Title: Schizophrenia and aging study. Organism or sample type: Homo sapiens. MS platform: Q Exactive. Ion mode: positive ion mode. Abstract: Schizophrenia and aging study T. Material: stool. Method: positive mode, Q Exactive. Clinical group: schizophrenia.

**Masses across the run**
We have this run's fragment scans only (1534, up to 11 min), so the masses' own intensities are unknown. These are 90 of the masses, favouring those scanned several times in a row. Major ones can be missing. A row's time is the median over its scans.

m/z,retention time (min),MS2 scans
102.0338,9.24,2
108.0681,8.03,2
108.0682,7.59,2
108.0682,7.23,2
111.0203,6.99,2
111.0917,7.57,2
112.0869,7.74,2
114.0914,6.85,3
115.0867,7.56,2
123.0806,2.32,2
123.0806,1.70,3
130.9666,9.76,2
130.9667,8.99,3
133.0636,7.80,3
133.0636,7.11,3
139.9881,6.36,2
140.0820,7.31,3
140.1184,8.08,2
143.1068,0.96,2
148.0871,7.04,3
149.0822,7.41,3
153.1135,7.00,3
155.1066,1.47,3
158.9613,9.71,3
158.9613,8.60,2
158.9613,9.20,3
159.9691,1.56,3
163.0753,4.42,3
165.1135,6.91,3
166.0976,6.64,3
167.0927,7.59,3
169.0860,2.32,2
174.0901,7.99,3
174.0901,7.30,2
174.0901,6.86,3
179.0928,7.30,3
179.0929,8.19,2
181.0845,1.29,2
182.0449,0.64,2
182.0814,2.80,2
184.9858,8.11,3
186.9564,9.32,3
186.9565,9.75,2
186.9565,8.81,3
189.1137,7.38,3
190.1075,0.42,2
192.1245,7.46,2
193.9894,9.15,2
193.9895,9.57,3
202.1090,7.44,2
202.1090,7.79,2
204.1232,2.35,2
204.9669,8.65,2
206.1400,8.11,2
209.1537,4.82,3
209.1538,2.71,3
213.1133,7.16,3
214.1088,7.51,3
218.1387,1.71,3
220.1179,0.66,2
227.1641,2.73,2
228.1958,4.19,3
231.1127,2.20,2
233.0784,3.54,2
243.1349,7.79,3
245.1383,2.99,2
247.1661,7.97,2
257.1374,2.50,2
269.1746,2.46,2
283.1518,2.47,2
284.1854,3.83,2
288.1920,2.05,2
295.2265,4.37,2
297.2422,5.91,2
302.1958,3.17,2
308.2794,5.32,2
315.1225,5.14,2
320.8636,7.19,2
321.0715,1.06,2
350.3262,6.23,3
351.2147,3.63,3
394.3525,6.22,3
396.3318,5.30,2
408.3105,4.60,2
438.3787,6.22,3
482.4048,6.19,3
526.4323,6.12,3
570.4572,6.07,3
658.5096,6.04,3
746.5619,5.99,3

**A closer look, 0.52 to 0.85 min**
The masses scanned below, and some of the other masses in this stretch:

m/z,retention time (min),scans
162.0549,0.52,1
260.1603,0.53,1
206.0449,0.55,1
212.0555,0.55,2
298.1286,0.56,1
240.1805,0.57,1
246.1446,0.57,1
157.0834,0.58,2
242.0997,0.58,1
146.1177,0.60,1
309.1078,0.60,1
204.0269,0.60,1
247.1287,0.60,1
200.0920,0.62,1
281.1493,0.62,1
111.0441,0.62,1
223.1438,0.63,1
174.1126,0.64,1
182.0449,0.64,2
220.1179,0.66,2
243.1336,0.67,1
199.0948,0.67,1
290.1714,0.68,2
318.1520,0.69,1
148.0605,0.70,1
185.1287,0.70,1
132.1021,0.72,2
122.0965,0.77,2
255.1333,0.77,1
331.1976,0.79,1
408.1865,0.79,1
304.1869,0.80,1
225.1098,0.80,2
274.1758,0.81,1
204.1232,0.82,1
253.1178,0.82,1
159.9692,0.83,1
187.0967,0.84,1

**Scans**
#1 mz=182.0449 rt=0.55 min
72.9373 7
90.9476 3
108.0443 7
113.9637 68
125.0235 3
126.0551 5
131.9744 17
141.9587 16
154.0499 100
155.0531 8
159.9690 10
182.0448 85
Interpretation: Ion formula probably C8H8NO4+.

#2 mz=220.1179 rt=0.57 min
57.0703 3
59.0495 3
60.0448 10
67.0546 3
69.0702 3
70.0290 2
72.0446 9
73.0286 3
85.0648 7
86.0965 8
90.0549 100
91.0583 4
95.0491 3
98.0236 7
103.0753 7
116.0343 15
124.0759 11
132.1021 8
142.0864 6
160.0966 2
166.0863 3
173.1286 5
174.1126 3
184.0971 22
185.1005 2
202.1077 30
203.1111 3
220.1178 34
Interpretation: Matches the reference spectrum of pantothenic acid. Formula C9H17NO5, ion [M+H]+, structure CC(C)(CO)C(O)C(=O)NCCC(=O)O. Class: Organooxygen compounds.
Peak assignments: 57.0703 C4H9+; 59.0495 C3H7O+; 67.0546 C5H7+; 69.0702 C5H9+; 70.0290 C3H4NO+; 72.0446 C3H6NO+; 73.0286 C3H5O2+; 85.0648 C5H9O+; 86.0965 C5H12N+; 90.0549 C3H8NO2+; 95.0491 C6H7O+; 98.0236 C4H4NO2+; 103.0753 C5H11O2+ (piece *C(O)C(C)(C)CO); 116.0343 C4H6NO3+ (piece *C(=O)NCCC(=O)O); 124.0759 C7H10NO+; 142.0864 C7H12NO2+; 160.0966 C7H14NO3+ (piece *CNC(=O)C(O)C(C)(C)CO); 166.0863 C9H12NO2+; 174.1126 C8H16NO3+; 184.0971 C9H14NO3+; 202.1077 C9H16NO4+; 220.1178 precursor

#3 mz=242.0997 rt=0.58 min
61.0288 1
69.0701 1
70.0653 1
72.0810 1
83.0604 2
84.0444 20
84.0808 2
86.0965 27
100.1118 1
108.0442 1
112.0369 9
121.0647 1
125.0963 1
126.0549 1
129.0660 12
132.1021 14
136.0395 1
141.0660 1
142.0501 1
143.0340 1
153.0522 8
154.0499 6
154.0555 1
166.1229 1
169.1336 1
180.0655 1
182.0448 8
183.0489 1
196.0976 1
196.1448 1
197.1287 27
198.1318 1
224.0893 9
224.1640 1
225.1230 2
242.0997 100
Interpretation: Elutes with scan 2, and together they fit one molecule, C9H17NO5, as [M+H]+ there and [M+Na]+ here. So this ion is probably C9H17NNaO5+.
Peak assignments: 61.0288 C2H5O2+; 69.0701 C5H9+; 84.0444 C4H6NO+; 84.0808 C5H10N+; 86.0965 C5H12N+; 112.0369 C3H7NNaO2+; 121.0647 C8H9O+; 132.1021 C6H14NO2+; 136.0395 C7H6NO2+; 142.0501 C6H8NO3+; 153.0522 C6H10NaO3+; 154.0499 C7H8NO3+; 224.0893 C9H15NNaO4+; 242.0997 precursor

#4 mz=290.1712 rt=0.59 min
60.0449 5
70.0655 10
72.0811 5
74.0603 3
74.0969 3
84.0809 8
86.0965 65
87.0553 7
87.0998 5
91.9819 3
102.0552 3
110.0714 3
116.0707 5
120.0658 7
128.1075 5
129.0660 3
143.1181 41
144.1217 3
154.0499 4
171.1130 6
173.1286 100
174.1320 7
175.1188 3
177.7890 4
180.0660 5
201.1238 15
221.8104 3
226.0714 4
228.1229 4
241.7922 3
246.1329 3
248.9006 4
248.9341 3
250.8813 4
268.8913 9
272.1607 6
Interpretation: Likely formula C12H23N3O5 ([M+H]+, ion C12H24N3O5+). Likely class: Carboxylic acids and derivatives.
Peak assignments: 60.0449 C2H6NO+; 70.0655 C4H8N+; 72.0811 C4H10N+; 84.0809 C5H10N+; 86.0965 C5H12N+; 87.0553 C3H7N2O+; 116.0707 C5H10NO2+; 120.0658 C4H10NO3+; 128.1075 C7H14NO+; 143.1181 C7H15N2O+; 154.0499 C7H8NO3+; 171.1130 C8H15N2O2+; 173.1286 C8H17N2O2+; 180.0660 C9H10NO3+; 201.1238 C9H17N2O3+; 228.1229 C11H18NO4+; 272.1607 C12H22N3O4+
Candidates for C12H23N3O5 [M+H]+, with the chance of each: Leu-Ser-Ala, CC(C)CC(N)C(=O)NC(CO)C(=O)NC(C)C(=O)O: 0.08; Ser-Leu-Ala, CC(C)CC(NC(=O)C(N)CO)C(=O)NC(C)C(=O)O: 0.07; Gly-Leu-Thr, CC(C)CC(NC(=O)CN)C(=O)NC(C(=O)O)C(C)O: 0.06; other: 0.79

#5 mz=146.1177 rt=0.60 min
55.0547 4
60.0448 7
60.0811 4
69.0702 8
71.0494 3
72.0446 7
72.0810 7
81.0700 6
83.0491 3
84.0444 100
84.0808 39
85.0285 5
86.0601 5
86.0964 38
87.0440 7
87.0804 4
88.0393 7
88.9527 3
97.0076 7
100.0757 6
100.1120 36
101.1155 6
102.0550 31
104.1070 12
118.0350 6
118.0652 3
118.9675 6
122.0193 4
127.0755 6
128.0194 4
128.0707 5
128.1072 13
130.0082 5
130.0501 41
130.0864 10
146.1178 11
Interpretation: Composition C7H16NO2+; not identified further. Likely class: Carboxylic acids and derivatives. A better scan would help confirm this.
Peak assignments: 60.0448 C2H6NO+; 69.0702 C5H9+; 72.0446 C3H6NO+; 72.0810 C4H10N+; 81.0700 C6H9+; 84.0444 C4H6NO+; 84.0808 C5H10N+; 86.0601 C4H8NO+; 86.0964 C5H12N+; 87.0440 C4H7O2+; 88.0393 C3H6NO2+; 100.0757 C5H10NO+; 100.1120 C6H14N+; 102.0550 C4H8NO2+; 104.1070 C5H14NO+; 128.1072 C7H14NO+; 130.0864 C6H12NO2+; 146.1178 precursor

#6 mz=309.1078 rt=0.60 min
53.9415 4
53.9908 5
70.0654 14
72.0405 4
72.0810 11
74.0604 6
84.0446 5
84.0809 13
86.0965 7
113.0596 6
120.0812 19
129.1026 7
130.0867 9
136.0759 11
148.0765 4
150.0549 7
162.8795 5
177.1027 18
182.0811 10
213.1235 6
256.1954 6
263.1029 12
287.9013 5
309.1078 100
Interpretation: Ion formula probably C14H17N2O6+.
Peak assignments: 70.0654 C4H8N+; 72.0810 C4H10N+; 74.0604 C3H8NO+; 84.0446 C4H6NO+; 84.0809 C5H10N+; 86.0965 C5H12N+; 113.0596 C6H9O2+; 120.0812 C8H10N+; 129.1026 C6H13N2O+; 130.0867 C6H12NO2+; 136.0759 C8H10NO+; 148.0765 C9H10NO+; 150.0549 C8H8NO2+; 177.1027 C10H13N2O+; 182.0811 C9H12NO3+; 263.1029 C13H15N2O4+; 309.1078 precursor
Candidates for C14H16N2O6 [M+H]+, with the chance of each: O=C(O)C1=NC(C(=O)O)CC(C=CN2CCCC2C(=O)O)=C1: 0.08; Indicaxanthin, O=C([O-])C1=CC(=CC=[N+]2CCCC2C(=O)O)CC(C(=O)O)N1: 0.05; other: 0.87

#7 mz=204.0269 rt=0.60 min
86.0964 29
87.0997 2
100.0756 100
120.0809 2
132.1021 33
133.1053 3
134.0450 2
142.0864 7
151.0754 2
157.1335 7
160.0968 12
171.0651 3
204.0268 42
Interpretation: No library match. No confident formula.

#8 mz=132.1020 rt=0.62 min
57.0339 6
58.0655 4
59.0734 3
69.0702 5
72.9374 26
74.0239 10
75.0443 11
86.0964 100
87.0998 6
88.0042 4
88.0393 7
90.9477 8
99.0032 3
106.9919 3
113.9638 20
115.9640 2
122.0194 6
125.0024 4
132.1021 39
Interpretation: Composition C6H14NO2+; not identified further. Likely class: Carboxylic acids and derivatives. Possibly formed in the source.
Peak assignments: 57.0339 C3H5O+; 69.0702 C5H9+; 74.0239 C2H4NO2+; 75.0443 C3H7O2+; 86.0964 C5H12N+; 88.0393 C3H6NO2+; 132.1021 precursor

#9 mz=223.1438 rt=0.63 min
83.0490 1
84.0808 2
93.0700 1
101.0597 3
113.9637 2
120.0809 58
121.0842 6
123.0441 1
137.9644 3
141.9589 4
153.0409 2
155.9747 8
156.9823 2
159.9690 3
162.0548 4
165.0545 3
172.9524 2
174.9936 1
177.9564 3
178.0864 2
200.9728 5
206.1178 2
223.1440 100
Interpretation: Composition C12H19N2O2+; not identified further.
Peak assignments: 101.0597 C5H9O2+; 120.0809 C8H10N+; 223.1440 precursor

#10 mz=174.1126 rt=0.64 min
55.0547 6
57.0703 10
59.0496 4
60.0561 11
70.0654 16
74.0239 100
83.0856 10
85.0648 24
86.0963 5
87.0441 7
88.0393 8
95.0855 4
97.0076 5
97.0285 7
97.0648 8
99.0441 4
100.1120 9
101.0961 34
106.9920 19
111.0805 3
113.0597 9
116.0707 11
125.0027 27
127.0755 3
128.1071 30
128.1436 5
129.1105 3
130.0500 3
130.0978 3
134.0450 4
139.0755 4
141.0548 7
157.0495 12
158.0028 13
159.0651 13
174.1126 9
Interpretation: Likely formula C8H15NO3 ([M+H]+, ion C8H16NO3+). Likely class: Carboxylic acids and derivatives.
Peak assignments: 55.0547 C4H7+; 57.0703 C4H9+; 59.0496 C3H7O+; 70.0654 C4H8N+; 74.0239 C2H4NO2+; 83.0856 C6H11+; 85.0648 C5H9O+; 86.0963 C5H12N+; 87.0441 C4H7O2+; 88.0393 C3H6NO2+; 97.0285 C5H5O2+; 97.0648 C6H9O+; 100.1120 C6H14N+; 101.0961 C6H13O+; 113.0597 C6H9O2+; 116.0707 C5H10NO2+; 128.1071 C7H14NO+; 139.0755 C8H11O2+; 174.1126 precursor
Candidates for C8H15NO3 [M+H]+, with the chance of each: 2-amino-4-oxooctanoic acid, CCCCC(=O)CC(N)C(=O)O: 0.13; CC(C)CC(=O)CC(N)C(=O)O (in silico): 0.05; other: 0.82

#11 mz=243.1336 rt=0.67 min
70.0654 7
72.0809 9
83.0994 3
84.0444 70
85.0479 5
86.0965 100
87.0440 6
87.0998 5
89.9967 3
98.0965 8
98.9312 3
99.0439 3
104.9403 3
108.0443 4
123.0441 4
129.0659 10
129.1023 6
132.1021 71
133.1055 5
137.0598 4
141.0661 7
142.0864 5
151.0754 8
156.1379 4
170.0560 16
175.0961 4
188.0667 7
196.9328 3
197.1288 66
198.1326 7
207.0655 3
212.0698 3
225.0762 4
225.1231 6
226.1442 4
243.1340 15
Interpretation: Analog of Pyroglutamylvaline (CC(C)C(NC(=O)C1CCC(=O)N1)C(=O)O); mass difference +14.0157, +CH2. Likely C11H18N2O4, observed as [M+H]+. The formula is firmer than the structure.
Peak assignments: 70.0654 C4H8N+; 72.0809 C4H10N+; 84.0444 C4H6NO+; 86.0965 C5H12N+; 129.0659 C5H9N2O2+; 132.1021 C6H14NO2+; 197.1288 C10H17N2O2+; 225.1231 C11H17N2O3+; 243.1340 precursor

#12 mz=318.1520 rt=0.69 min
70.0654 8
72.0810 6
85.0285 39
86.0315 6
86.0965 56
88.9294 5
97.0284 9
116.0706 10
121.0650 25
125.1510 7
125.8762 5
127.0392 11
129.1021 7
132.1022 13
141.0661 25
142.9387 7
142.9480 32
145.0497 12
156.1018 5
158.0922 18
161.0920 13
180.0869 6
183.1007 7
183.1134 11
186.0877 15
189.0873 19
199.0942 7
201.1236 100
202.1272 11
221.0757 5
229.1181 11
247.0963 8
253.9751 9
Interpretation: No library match. No confident formula. By mass alone: 161.0920 C6H13N2O3+, 158.0922 C6H12N3O2+, 156.1018 C8H14NO2+, 141.0661 C6H9N2O2+, 132.1022 C6H14NO2+, 129.1021 C6H13N2O+, 121.0650 C8H9O+, 116.0706 C5H10NO2+, 97.0284 C5H5O2+, 86.0965 C5H12N+, 85.0285 C4H5O2+, 72.0810 C4H10N+, 70.0654 C4H8N+.

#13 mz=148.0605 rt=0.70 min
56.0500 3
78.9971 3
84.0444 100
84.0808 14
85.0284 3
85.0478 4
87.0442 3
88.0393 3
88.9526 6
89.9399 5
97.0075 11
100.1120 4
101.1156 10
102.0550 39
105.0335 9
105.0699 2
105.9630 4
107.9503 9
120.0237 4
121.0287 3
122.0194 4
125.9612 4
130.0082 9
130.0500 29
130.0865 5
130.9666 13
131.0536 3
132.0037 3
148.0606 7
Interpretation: Likely glutamic acid, NC(CCC(=O)O)C(=O)O (C5H9NO4, [M+H]+). Likely class: Carboxylic acids and derivatives. A better scan would help confirm this.
Peak assignments: 84.0444 C4H6NO+; 102.0550 C4H8NO2+; 130.0500 C5H8NO3+; 148.0606 precursor
Candidates for C5H9NO4 [M+H]+, with the chance of each: glutamic acid, NC(CCC(=O)O)C(=O)O: 0.89; other: 0.11

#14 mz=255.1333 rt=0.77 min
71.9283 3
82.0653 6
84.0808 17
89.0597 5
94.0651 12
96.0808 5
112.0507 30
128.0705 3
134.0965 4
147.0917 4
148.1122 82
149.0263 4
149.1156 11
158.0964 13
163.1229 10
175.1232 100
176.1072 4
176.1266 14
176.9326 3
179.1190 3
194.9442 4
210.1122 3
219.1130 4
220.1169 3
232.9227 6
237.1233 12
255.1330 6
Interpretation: [M+H]+ of C12H18N2O4; best candidate, uncertain: pyrraline, NC(CCCCn1c(C=O)ccc1CO)C(=O)O. Likely class: Carboxylic acids and derivatives.
Peak assignments: 82.0653 C5H8N+; 84.0808 C5H10N+; 89.0597 C4H9O2+; 94.0651 C6H8N+; 96.0808 C6H10N+; 148.1122 C10H14N+; 158.0964 C11H12N+; 163.1229 C10H15N2+; 175.1232 C11H15N2+; 176.1072 C11H14NO+; 219.1130 C12H15N2O2+; 237.1233 C12H17N2O3+; 255.1330 precursor
Candidates for C12H18N2O4 [M+H]+, with the chance of each: pyrraline, NC(CCCCn1c(C=O)ccc1CO)C(=O)O: 0.68; NC(CCCCc1cc(CO)[nH]c1C=O)C(=O)O: 0.04; other: 0.28

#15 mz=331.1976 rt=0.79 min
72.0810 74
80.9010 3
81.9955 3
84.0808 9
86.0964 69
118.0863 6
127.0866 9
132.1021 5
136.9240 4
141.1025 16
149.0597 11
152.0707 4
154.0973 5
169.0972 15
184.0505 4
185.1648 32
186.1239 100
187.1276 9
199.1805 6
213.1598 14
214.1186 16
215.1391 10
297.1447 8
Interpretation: Tentatively Asn-Val-Val, CC(C)C(NC(=O)C(NC(=O)C(N)CC(N)=O)C(C)C)C(=O)O or a related isomer (C14H26N4O5, [M+H]+). Likely class: Polypeptides.
Peak assignments: 72.0810 C4H10N+; 84.0808 C5H10N+; 86.0964 C5H12N+; 118.0863 C5H12NO2+; 127.0866 C6H11N2O+; 132.1021 C6H14NO2+; 141.1025 C7H13N2O+; 149.0597 C9H9O2+; 152.0707 C8H10NO2+; 154.0973 C7H12N3O+; 169.0972 C8H13N2O2+; 185.1648 C10H21N2O+; 186.1239 C8H16N3O2+; 199.1805 C11H23N2O+; 213.1598 C11H21N2O2+; 214.1186 C9H16N3O3+; 215.1391 C10H19N2O3+
Candidates for C14H26N4O5 [M+H]+, with the chance of each: Asn-Val-Val, CC(C)C(NC(=O)C(NC(=O)C(N)CC(N)=O)C(C)C)C(=O)O: 0.37; other: 0.63

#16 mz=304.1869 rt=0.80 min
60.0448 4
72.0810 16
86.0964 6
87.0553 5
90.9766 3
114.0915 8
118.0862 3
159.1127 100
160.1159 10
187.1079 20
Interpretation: Tentatively Ser-Val-Val, CC(C)C(NC(=O)C(NC(=O)C(N)CO)C(C)C)C(=O)O or a related isomer (C13H25N3O5, [M+H]+). Likely class: Polypeptides.
Peak assignments: 60.0448 C2H6NO+; 72.0810 C4H10N+; 86.0964 C5H12N+; 87.0553 C3H7N2O+; 114.0915 C6H12NO+; 159.1127 C7H15N2O2+; 187.1079 C8H15N2O3+

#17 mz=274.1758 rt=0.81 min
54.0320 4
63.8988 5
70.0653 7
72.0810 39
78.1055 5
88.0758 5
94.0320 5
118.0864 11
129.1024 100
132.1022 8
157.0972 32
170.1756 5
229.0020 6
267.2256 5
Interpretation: Likely formula C12H23N3O4 ([M+H]+, ion C12H24N3O4+).
Peak assignments: 70.0653 C4H8N+; 72.0810 C4H10N+; 88.0758 C4H10NO+; 118.0864 C5H12NO2+; 129.1024 C6H13N2O+; 132.1022 C6H14NO2+; 157.0972 C7H13N2O2+
Candidates for C12H23N3O4 [M+H]+, with the chance of each: Gly-Val-Val, CC(C)C(NC(=O)C(NC(=O)CN)C(C)C)C(=O)O: 0.45; Val-Gly-Val, CC(C)C(N)C(=O)NCC(=O)NC(C(=O)O)C(C)C: 0.05; other: 0.50

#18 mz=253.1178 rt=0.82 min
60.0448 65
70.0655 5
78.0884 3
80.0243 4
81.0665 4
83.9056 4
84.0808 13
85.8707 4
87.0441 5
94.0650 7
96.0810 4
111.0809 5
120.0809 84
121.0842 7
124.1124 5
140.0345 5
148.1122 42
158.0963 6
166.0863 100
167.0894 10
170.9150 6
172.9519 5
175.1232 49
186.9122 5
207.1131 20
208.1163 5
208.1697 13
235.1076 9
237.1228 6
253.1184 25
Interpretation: C12H16N2O4, [M+H]+: Ser-phe or an isomer (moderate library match). NC(CO)C(=O)NC(Cc1ccccc1)C(=O)O. (Carboxylic acids and derivatives).
Peak assignments: 60.0448 C2H6NO+; 70.0655 C4H8N+; 84.0808 C5H10N+; 120.0809 C8H10N+; 166.0863 C9H12NO2+; 207.1131 C11H15N2O2+; 235.1076 C12H15N2O3+; 253.1184 precursor

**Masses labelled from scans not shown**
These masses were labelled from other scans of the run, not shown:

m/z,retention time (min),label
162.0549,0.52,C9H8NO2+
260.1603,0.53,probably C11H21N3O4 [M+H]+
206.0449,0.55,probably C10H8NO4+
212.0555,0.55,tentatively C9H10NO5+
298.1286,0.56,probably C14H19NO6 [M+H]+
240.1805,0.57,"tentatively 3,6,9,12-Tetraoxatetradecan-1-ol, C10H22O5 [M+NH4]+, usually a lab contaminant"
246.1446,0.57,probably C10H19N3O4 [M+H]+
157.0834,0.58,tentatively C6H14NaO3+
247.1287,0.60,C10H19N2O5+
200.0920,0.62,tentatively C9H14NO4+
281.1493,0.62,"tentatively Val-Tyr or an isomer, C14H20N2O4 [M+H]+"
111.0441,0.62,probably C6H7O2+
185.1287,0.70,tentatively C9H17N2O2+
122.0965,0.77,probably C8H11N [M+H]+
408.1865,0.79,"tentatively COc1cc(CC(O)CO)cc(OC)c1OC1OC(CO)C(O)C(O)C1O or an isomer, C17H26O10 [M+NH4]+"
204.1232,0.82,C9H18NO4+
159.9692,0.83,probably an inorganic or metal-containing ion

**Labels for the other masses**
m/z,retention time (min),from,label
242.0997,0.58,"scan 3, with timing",probably [M+Na]+ of the molecule that gives 220.1179 (putatively pantothenic acid)
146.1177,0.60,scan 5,probably C7H16NO2+
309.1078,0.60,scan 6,tentatively C14H17N2O6+
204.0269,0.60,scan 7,unassigned
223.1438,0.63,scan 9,C12H19N2O2+
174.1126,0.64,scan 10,probably C8H15NO3 [M+H]+
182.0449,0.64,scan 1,tentatively C8H8NO4+
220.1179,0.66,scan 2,"putatively pantothenic acid, C9H17NO5 [M+H]+"
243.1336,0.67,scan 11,probably C11H18N2O4 [M+H]+
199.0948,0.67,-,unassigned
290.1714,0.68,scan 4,probably C12H23N3O5 [M+H]+
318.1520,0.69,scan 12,unassigned
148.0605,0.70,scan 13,"likely glutamic acid, C5H9NO4 [M+H]+"
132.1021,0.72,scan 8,C6H14NO2+
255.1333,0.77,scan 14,"tentatively pyrraline, C12H18N2O4 [M+H]+"
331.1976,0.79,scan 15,"tentatively Asn-Val-Val or an isomer, C14H26N4O5 [M+H]+"
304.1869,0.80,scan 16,"tentatively Ser-Val-Val or an isomer, C13H25N3O5 [M+H]+"
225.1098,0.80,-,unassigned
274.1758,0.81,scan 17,probably C12H23N3O4 [M+H]+
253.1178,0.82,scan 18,"tentatively Ser-phe or an isomer, C12H16N2O4 [M+H]+"
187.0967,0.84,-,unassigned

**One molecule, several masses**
- At 0.66 min, 2 masses probably come from one molecule, putatively pantothenic acid (C9H17NO5): 220.1179 [M+H]+ and 242.0997 [M+Na]+.